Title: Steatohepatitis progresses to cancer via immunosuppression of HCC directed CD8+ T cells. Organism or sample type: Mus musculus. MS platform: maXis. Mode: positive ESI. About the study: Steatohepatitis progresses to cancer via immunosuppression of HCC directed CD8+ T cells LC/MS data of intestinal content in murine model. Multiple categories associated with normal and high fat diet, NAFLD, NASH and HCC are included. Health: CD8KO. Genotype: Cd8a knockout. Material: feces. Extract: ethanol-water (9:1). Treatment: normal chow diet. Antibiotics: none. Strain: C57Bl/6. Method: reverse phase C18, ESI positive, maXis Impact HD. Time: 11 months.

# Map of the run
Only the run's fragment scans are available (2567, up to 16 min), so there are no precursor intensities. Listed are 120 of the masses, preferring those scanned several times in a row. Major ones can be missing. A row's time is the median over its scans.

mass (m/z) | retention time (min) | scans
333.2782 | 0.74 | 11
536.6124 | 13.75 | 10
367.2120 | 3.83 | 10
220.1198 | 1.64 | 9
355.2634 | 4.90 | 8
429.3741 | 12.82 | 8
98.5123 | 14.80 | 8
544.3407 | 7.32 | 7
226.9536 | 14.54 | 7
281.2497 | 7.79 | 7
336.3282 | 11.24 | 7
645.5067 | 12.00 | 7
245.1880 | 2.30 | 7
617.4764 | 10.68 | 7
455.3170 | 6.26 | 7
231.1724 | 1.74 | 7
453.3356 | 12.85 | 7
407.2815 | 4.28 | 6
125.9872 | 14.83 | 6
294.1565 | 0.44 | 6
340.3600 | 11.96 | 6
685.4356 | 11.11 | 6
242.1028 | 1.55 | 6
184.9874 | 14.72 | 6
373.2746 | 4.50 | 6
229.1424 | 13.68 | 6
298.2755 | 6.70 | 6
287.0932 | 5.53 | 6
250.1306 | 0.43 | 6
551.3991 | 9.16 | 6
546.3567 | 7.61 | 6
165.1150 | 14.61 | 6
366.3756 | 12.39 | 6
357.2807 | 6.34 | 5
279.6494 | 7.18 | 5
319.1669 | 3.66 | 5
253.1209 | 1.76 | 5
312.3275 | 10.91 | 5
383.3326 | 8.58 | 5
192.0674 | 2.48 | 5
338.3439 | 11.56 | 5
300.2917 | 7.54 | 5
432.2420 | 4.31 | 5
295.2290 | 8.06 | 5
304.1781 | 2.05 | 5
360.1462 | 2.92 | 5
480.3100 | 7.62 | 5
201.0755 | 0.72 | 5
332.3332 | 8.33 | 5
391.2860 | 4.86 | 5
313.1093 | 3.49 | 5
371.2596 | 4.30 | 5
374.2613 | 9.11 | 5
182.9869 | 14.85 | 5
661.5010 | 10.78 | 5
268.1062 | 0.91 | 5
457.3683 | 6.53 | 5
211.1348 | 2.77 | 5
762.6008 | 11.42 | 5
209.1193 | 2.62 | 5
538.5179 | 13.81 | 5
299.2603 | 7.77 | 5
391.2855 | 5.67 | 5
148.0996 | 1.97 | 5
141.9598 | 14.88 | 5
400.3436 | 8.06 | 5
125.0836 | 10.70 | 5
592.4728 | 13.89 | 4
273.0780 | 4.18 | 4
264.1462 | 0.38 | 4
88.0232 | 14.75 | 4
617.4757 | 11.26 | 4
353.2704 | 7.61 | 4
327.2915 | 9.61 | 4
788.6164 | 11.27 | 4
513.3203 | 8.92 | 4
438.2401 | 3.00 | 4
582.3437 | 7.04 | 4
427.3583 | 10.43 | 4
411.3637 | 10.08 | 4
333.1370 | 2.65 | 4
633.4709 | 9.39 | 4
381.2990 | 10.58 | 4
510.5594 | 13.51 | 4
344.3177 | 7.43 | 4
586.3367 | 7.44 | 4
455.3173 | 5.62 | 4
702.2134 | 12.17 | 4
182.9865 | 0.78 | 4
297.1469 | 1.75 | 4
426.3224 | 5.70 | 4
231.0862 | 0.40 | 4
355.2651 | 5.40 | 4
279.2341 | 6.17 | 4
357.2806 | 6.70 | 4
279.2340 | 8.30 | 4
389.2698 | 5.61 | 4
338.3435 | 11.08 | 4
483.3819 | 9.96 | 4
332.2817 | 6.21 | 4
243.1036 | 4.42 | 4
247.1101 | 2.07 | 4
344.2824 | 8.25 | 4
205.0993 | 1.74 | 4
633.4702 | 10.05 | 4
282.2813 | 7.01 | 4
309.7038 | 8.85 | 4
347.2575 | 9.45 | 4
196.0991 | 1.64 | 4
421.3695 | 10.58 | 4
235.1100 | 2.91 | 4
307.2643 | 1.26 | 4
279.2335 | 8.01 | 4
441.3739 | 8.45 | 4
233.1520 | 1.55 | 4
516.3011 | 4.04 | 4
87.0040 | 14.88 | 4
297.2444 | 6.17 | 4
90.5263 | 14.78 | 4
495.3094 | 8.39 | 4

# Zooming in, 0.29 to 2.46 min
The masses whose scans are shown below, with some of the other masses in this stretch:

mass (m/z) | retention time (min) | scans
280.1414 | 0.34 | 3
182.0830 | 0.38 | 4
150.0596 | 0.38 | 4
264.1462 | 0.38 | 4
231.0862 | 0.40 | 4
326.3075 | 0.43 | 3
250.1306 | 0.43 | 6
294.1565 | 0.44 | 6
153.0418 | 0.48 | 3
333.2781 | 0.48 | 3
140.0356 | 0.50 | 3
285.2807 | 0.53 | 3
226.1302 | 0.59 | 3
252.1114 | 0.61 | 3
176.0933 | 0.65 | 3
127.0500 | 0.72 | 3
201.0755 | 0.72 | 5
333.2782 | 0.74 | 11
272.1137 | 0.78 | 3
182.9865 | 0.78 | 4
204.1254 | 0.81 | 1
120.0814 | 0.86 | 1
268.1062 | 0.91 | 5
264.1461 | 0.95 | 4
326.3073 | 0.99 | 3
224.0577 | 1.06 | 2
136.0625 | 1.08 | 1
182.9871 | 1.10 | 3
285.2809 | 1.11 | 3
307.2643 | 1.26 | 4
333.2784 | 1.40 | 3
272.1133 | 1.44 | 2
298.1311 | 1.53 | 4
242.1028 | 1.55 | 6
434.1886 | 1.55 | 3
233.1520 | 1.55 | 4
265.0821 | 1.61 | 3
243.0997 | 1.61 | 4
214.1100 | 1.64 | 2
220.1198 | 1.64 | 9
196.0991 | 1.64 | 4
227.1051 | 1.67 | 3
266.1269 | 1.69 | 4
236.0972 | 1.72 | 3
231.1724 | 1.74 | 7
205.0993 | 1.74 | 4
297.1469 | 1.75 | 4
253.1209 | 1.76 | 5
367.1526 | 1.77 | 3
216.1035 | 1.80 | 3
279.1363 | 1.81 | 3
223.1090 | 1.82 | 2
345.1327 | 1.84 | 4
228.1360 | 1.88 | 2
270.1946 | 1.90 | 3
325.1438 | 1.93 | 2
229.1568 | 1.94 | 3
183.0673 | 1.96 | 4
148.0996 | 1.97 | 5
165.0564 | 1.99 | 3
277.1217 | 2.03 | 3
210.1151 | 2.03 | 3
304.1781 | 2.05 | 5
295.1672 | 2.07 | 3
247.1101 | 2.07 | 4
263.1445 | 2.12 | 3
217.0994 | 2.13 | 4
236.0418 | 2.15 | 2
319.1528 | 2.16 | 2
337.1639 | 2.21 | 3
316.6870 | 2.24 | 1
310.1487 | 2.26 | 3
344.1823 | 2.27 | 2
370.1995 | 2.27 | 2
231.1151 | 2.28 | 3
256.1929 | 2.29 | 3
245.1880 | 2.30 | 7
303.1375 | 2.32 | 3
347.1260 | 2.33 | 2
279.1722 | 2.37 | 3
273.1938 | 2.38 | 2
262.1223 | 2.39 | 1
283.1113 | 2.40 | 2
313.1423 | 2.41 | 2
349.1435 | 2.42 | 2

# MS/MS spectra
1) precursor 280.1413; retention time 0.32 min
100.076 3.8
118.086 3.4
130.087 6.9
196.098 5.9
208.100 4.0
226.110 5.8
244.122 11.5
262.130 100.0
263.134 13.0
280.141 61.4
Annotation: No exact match. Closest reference: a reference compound, CC(CO)NC(C=O)C(O)C(O)C(O)CO ([M+H]+ 238.1285), shifted by +42.0106 (+C2H2O). Ion C11H22NO7+, neutral C11H21NO7. The scaffold is a hypothesis.
Annotated peaks:
- 280.141 precursor
- 262.130 C11H20NO6+ (loss of H2O)
- 244.122 C11H18NO5+ (loss of 2 H2O)
- 226.110 C11H16NO4+ (loss of 3 H2O)
- 208.100 C11H14NO3+
- 196.098 C10H14NO3+
- 130.087 C6H12NO2+
- 118.086 C5H12NO2+
- 100.076 C5H10NO+

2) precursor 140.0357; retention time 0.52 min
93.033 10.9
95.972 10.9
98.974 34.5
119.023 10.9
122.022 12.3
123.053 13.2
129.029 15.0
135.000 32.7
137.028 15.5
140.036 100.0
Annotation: Tentative composition C6H6NO3+. This scan alone may not settle the call.

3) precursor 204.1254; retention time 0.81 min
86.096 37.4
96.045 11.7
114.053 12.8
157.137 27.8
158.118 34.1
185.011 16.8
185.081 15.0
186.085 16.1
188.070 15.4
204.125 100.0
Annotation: Tentative composition C9H18NO4+.

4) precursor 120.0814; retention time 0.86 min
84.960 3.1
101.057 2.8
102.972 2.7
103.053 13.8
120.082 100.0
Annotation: Ion formula C8H10N+; adduct and structure open. (p = 0.90).
Annotated peaks:
- 120.082 precursor
- 103.053 C8H7+ (loss of NH3)

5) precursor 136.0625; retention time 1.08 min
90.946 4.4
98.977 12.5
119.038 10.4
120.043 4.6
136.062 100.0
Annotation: Ion formula C5H6N5+; adduct and structure open.

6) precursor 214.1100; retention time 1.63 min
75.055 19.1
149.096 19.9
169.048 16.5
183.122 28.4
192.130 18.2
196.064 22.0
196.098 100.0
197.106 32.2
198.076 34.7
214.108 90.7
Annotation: Neutral losses: H2O to 196.098. Tentative formulas, best first: C10H16NO4+, score 0.54. If right, neutral C10H15NO4, [M+H]+. If C10H16NO4+: assigned ions: 198.076 C9H12NO4+, 196.098 C10H14NO3+.

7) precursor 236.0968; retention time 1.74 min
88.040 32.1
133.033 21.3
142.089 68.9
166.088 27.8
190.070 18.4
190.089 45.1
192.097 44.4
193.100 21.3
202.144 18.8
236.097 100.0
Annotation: By mass alone: 142.089 C7H12NO2+, 88.040 C3H6NO2+.

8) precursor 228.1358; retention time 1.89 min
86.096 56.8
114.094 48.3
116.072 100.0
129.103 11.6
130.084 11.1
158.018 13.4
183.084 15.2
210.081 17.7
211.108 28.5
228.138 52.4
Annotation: Tentative composition C10H18N3O3+. This ion alone may not settle the call. (p = 0.65).
Annotated peaks:
- 228.138 precursor
- 211.108 C10H15N2O3+ (loss of NH3)
- 129.103 C6H13N2O+ (loss of C4H5NO2)
- 116.072 C5H10NO2+
- 86.096 C5H12N+

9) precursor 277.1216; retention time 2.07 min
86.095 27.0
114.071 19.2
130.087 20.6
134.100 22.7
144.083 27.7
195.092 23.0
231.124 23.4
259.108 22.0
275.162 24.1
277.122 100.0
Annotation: Tentative composition C14H17N2O4+. This scan alone may not settle the call.

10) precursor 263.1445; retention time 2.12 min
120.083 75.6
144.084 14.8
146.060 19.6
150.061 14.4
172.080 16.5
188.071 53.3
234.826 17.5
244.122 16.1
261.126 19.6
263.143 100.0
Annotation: Tentative composition C11H23N2O3S+. This scan alone may not settle the call.

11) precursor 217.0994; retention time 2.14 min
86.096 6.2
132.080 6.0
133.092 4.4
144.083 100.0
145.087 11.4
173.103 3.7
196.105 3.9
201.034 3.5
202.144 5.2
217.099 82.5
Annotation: Tentative composition C12H13N2O2+. (p = 0.68).
Annotated peaks:
- 217.099 precursor
- 144.083 C10H10N+ (loss of C2H3NO2)
- 132.080 C9H10N+ (loss of C3H3NO2)

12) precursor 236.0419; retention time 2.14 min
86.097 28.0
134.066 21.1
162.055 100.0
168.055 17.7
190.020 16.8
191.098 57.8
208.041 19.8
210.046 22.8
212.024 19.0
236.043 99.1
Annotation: No confident match or formula.

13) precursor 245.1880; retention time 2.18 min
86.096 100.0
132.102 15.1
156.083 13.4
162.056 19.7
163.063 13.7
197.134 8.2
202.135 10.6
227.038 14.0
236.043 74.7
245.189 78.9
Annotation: Ion formula C12H25N2O3+; adduct and structure open. This scan alone may not settle the call.

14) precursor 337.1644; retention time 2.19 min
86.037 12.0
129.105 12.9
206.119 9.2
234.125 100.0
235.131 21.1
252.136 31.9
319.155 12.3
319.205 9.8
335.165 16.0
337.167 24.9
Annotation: Tentative composition C14H21N6O4+. This ion alone may not settle the call. (p = 0.52).
Annotated peaks:
- 337.167 precursor
- 319.155 C14H19N6O3+ (loss of H2O)
- 252.136 C12H18N3O3+ (loss of C2H3N3O)
- 234.125 C12H16N3O2+
- 129.105 C6H13N2O+

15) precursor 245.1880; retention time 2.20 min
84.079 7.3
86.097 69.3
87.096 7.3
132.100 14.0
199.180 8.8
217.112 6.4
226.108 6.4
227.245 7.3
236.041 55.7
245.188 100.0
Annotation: [M+H]+ of C12H24N2O3; a weak lead is H-Leu-Ile-OH, CCC(C)C(NC(=O)C(N)CC(C)C)C(=O)O or something close to it.

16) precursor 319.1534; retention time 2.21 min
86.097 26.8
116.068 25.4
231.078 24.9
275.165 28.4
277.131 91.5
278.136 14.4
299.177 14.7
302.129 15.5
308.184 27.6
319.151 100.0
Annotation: Tentative composition C14H19N6O3+. This scan alone may not settle the call. (p = 0.74).
Annotated peaks:
- 319.151 precursor
- 302.129 C14H16N5O3+ (loss of NH3)
- 277.131 C13H17N4O3+ (loss of CH2N2)
- 275.165 C13H19N6O+ (loss of CO2)
- 231.078 C12H11N2O3+ (loss of C2H8N4)
- 86.097 C5H12N+

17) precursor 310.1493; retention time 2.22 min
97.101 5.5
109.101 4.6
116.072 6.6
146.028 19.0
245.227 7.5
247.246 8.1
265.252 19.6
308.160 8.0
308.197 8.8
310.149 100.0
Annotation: By mass alone: 116.072 C5H10NO2+, 97.101 C7H13+.

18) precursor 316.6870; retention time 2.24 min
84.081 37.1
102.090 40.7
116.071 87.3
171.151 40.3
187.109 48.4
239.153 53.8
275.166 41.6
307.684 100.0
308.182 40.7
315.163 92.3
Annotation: By mass alone: 116.071 C5H10NO2+, 84.081 C5H10N+. Commonly read as 84.081 (lysine or pipecolate immonium), though other structures fit.

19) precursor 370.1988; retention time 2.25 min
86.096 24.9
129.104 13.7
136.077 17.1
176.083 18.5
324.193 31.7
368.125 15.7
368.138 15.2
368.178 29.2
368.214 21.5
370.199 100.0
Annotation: Neutral losses: CH2O2 to 324.193. By mass alone: 86.096 C5H12N+. Commonly read as 86.096 (leucine or isoleucine immonium), though other structures fit.

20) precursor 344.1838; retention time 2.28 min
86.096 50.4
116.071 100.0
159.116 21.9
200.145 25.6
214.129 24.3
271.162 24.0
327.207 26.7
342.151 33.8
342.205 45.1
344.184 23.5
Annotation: Tentative composition C15H26N3O6+. This scan alone may not settle the call.

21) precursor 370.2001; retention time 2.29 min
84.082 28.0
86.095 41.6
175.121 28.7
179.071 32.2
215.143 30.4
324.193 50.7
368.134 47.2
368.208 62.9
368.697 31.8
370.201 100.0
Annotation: Neutral losses: CH2O2 to 324.193. By mass alone: 84.082 C5H10N+. Commonly read as 84.082 (lysine or pipecolate immonium), though other structures fit.

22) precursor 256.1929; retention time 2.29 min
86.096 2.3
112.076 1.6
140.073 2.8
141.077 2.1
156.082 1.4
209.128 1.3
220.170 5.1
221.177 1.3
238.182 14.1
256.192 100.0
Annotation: Tentative composition C14H26NO3+. (p = 0.78).
Annotated peaks:
- 256.192 precursor
- 238.182 C14H24NO2+ (loss of H2O)
- 220.170 C14H22NO+ (loss of 2 H2O)
- 140.073 C7H10NO2+
- 112.076 C6H10NO+
- 86.096 C5H12N+

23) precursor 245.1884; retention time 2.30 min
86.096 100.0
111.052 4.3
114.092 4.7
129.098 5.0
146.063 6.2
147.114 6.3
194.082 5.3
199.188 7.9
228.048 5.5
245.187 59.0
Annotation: Likely formula C12H24N2O3 ([M+H]+, ion C12H25N2O3+). (p = 0.83).
Annotated peaks:
- 245.187 precursor
- 147.114 C6H15N2O2+ (loss of C6H10O)
- 114.092 C6H12NO+
- 86.096 C5H12N+

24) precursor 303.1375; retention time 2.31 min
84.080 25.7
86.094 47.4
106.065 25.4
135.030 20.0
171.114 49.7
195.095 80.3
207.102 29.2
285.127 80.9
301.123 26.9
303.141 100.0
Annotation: Neutral losses: H2O to 285.127. By mass alone: 84.080 C5H10N+. Commonly read as 84.080 (lysine or pipecolate immonium), though other structures fit.

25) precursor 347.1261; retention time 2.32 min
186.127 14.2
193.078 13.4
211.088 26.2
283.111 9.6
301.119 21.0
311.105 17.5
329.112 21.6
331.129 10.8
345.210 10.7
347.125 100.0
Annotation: Tentatively Nifedipine, COC(=O)C1=C(C)NC(C)=C(C(=O)OC)C1c1ccccc1[N+](=O)[O-] (C17H18N2O6, [M+H]+). (p = 0.58).
Structure candidates for C17H18N2O6 [M+H]+, most likely first:
- Nifedipine, COC(=O)C1=C(C)NC(C)=C(C(=O)OC)C1c1ccccc1[N+](=O)[O-], p=0.58
- none of these, p=0.42
Annotated peaks:
- 347.125 precursor
- 329.112 C17H17N2O5+ (loss of H2O)
- 311.105 C17H15N2O4+ (loss of 2 H2O)
- 301.119 C16H17N2O4+ (loss of CH2O2)
- 283.111 C16H15N2O3+ (loss of CH2O2 + H2O)
- 211.088 C13H11N2O+
- 193.078 C13H9N2+

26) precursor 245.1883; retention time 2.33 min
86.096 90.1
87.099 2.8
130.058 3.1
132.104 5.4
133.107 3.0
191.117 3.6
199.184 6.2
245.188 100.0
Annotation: [M+H]+ of C12H24N2O3; a weak lead is Leucylleucine, CC(C)CC(N)C(=O)NC(CC(C)C)C(=O)O or something close to it. (p = 0.64). Class: Carboxylic acids and derivatives.
Structure candidates for C12H24N2O3 [M+H]+, most likely first:
- Leucylleucine, CC(C)CC(N)C(=O)NC(CC(C)C)C(=O)O, p=0.43
- H-Leu-Ile-OH, CCC(C)C(NC(=O)C(N)CC(C)C)C(=O)O, p=0.07
- H-Ile-Leu-OH, CCC(C)C(N)C(=O)NC(CC(C)C)C(=O)O, p=0.04
- none of these, p=0.46
Annotated peaks:
- 245.188 precursor
- 132.104 C6H14NO2+
- 86.096 C5H12N+

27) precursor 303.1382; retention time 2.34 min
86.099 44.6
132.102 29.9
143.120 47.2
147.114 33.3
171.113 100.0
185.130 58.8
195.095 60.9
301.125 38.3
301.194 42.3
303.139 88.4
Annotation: By mass alone: 86.099 C5H12N+. Commonly read as 86.099 (leucine or isoleucine immonium), though other structures fit. Tentative formulas, best first: C13H23N2O4S+, score 0.35.

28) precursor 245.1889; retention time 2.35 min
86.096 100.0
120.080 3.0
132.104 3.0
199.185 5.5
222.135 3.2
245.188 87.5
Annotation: Likely formula C12H24N2O3 ([M+H]+, ion C12H25N2O3+). (p = 0.85). Class: Carboxylic acids and derivatives. This scan alone may not settle the call.
Structure candidates for C12H24N2O3 [M+H]+, most likely first:
- Leucylleucine, CC(C)CC(N)C(=O)NC(CC(C)C)C(=O)O, p=0.21
- H-Leu-Ile-OH, CCC(C)C(NC(=O)C(N)CC(C)C)C(=O)O, p=0.08
- none of these, p=0.71
Annotated peaks:
- 245.188 precursor
- 86.096 C5H12N+

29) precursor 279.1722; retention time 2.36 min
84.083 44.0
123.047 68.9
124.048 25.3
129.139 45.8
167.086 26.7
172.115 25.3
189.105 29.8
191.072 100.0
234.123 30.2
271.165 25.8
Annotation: Tentative composition C15H23N2O3+. This scan alone may not settle the call.

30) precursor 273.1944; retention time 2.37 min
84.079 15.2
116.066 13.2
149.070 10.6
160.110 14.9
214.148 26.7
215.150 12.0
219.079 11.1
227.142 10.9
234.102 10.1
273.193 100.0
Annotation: Ion formula C12H25N4O3+; adduct and structure open. This scan alone may not settle the call.

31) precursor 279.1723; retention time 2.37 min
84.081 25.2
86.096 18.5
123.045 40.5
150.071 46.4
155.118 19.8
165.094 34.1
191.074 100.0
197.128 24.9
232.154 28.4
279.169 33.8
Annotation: Tentative composition C15H23N2O3+. This scan alone may not settle the call.

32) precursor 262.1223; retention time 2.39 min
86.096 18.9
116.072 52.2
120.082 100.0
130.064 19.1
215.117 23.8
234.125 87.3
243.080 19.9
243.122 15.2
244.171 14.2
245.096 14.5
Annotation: Neutral losses: NH3 to 245.096. By mass alone: 116.072 C5H10NO2+, 86.096 C5H12N+. Commonly read as 86.096 (leucine or isoleucine immonium), though other structures fit. Tentative formulas, best first: C13H16N3O3+, score 0.20.

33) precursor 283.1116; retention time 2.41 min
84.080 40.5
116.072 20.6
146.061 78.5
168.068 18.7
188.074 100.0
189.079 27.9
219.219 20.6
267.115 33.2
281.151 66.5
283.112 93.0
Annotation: Tentative composition C16H15N2O3+. This scan alone may not settle the call.

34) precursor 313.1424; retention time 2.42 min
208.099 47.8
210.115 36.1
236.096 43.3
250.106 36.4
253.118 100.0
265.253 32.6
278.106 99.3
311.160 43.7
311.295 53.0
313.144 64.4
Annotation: Tentative composition C14H21N2O6+. (p = 0.80).
Annotated peaks:
- 313.144 precursor
- 278.106 C14H16NO5+ (loss of H2O + NH3)
- 253.118 C12H17N2O4+ (loss of C2H4O2)
- 250.106 C13H16NO4+ (loss of CH5NO2)
- 210.115 C11H16NO3+
- 208.099 C11H14NO3+

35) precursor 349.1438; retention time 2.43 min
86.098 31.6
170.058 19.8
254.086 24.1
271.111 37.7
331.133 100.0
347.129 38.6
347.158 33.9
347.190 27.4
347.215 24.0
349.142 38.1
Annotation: Tentative composition C17H21N2O6+. This scan alone may not settle the call. (p = 0.73).
Annotated peaks:
- 349.142 precursor
- 331.133 C17H19N2O5+ (loss of H2O)
- 271.111 C15H15N2O3+ (loss of C2H6O3)
- 86.098 C5H12N+

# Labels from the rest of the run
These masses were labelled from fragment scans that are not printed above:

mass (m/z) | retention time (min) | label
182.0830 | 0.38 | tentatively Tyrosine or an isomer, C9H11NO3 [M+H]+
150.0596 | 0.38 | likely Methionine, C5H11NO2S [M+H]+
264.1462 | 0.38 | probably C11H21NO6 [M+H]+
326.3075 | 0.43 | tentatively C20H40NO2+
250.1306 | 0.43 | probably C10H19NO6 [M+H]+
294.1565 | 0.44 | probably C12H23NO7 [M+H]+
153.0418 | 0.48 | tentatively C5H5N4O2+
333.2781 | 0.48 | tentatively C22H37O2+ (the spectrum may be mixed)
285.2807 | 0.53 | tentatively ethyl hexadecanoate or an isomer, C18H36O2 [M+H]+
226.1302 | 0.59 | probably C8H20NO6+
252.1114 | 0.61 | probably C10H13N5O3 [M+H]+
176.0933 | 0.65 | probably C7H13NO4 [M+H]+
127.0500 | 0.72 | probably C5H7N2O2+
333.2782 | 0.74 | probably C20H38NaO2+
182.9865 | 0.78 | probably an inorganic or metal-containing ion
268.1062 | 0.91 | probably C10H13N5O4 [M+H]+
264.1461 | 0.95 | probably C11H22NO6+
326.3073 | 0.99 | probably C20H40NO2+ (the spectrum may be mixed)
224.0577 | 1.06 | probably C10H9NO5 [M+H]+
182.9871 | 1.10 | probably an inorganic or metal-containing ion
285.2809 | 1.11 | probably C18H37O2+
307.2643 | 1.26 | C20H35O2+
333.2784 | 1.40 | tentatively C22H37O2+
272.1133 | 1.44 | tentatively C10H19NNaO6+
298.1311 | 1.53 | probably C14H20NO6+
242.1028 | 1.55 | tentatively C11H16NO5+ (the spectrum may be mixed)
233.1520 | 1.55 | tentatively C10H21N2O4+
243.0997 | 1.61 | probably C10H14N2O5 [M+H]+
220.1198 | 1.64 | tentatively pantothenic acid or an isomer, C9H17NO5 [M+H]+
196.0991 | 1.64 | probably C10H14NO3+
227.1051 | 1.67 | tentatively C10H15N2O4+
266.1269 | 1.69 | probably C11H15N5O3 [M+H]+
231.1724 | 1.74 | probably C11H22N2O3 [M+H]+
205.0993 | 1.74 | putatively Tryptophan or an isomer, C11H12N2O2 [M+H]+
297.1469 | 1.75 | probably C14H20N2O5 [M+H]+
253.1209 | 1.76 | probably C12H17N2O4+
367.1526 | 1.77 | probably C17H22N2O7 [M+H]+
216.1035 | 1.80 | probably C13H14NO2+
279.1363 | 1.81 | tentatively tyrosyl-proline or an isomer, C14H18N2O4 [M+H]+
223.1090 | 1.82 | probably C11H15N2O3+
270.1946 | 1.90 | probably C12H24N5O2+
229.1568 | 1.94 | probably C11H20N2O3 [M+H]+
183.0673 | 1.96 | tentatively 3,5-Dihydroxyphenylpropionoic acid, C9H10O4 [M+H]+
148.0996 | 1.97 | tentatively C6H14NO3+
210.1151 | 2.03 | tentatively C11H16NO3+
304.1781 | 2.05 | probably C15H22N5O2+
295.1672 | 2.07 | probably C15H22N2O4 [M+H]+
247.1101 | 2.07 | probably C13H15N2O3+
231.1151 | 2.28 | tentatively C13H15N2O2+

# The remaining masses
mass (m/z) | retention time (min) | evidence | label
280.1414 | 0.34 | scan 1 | probably C11H21NO7 [M+H]+
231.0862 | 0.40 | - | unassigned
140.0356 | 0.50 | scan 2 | tentatively C6H6NO3+
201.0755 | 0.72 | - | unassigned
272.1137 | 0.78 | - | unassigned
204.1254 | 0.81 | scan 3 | tentatively C9H18NO4+
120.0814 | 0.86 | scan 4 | C8H10N+
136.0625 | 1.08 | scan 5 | probably C5H6N5+
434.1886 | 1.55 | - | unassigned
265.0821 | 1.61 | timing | probably [M+Na]+ of the molecule that gives 243.0997 (C10H14N2O5)
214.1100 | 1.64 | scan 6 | unassigned
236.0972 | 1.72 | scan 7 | unassigned
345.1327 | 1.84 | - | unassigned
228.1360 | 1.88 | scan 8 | tentatively C10H18N3O3+
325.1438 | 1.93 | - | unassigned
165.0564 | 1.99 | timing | probably [M+H-H2O]+ of the molecule that gives 183.0673 (tentatively 3,5-Dihydroxyphenylpropionoic acid)
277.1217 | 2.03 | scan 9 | tentatively C14H17N2O4+
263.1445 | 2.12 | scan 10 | tentatively C11H23N2O3S+
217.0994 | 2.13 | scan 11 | tentatively C12H13N2O2+
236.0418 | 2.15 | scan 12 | unassigned
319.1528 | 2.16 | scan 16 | tentatively C14H19N6O3+
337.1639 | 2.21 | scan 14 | tentatively C14H21N6O4+
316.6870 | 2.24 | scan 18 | unassigned
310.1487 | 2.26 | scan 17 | unassigned
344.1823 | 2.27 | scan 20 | tentatively C15H26N3O6+
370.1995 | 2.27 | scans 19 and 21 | unassigned
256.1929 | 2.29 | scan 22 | tentatively C14H26NO3+
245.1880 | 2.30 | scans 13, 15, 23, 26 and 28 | tentatively H-Leu-Ile-OH or an isomer, C12H24N2O3 [M+H]+
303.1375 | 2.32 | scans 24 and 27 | unassigned
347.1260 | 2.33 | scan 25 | tentatively Nifedipine, C17H18N2O6 [M+H]+
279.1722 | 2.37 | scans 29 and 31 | tentatively C15H23N2O3+
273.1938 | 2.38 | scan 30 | probably C12H25N4O3+
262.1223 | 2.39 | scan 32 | unassigned
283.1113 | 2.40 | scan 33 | tentatively C16H15N2O3+
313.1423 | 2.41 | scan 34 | tentatively C14H21N2O6+
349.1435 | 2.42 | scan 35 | tentatively C17H21N2O6+

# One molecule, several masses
- At 1.61 min, 2 masses probably come from one molecule, C10H14N2O5: 243.0997 [M+H]+ and 265.0821 [M+Na]+.
- At 1.96 min, 2 masses probably come from one molecule, tentatively 3,5-Dihydroxyphenylpropionoic acid (C9H10O4): 183.0673 [M+H]+ and 165.0564 [M+H-H2O]+.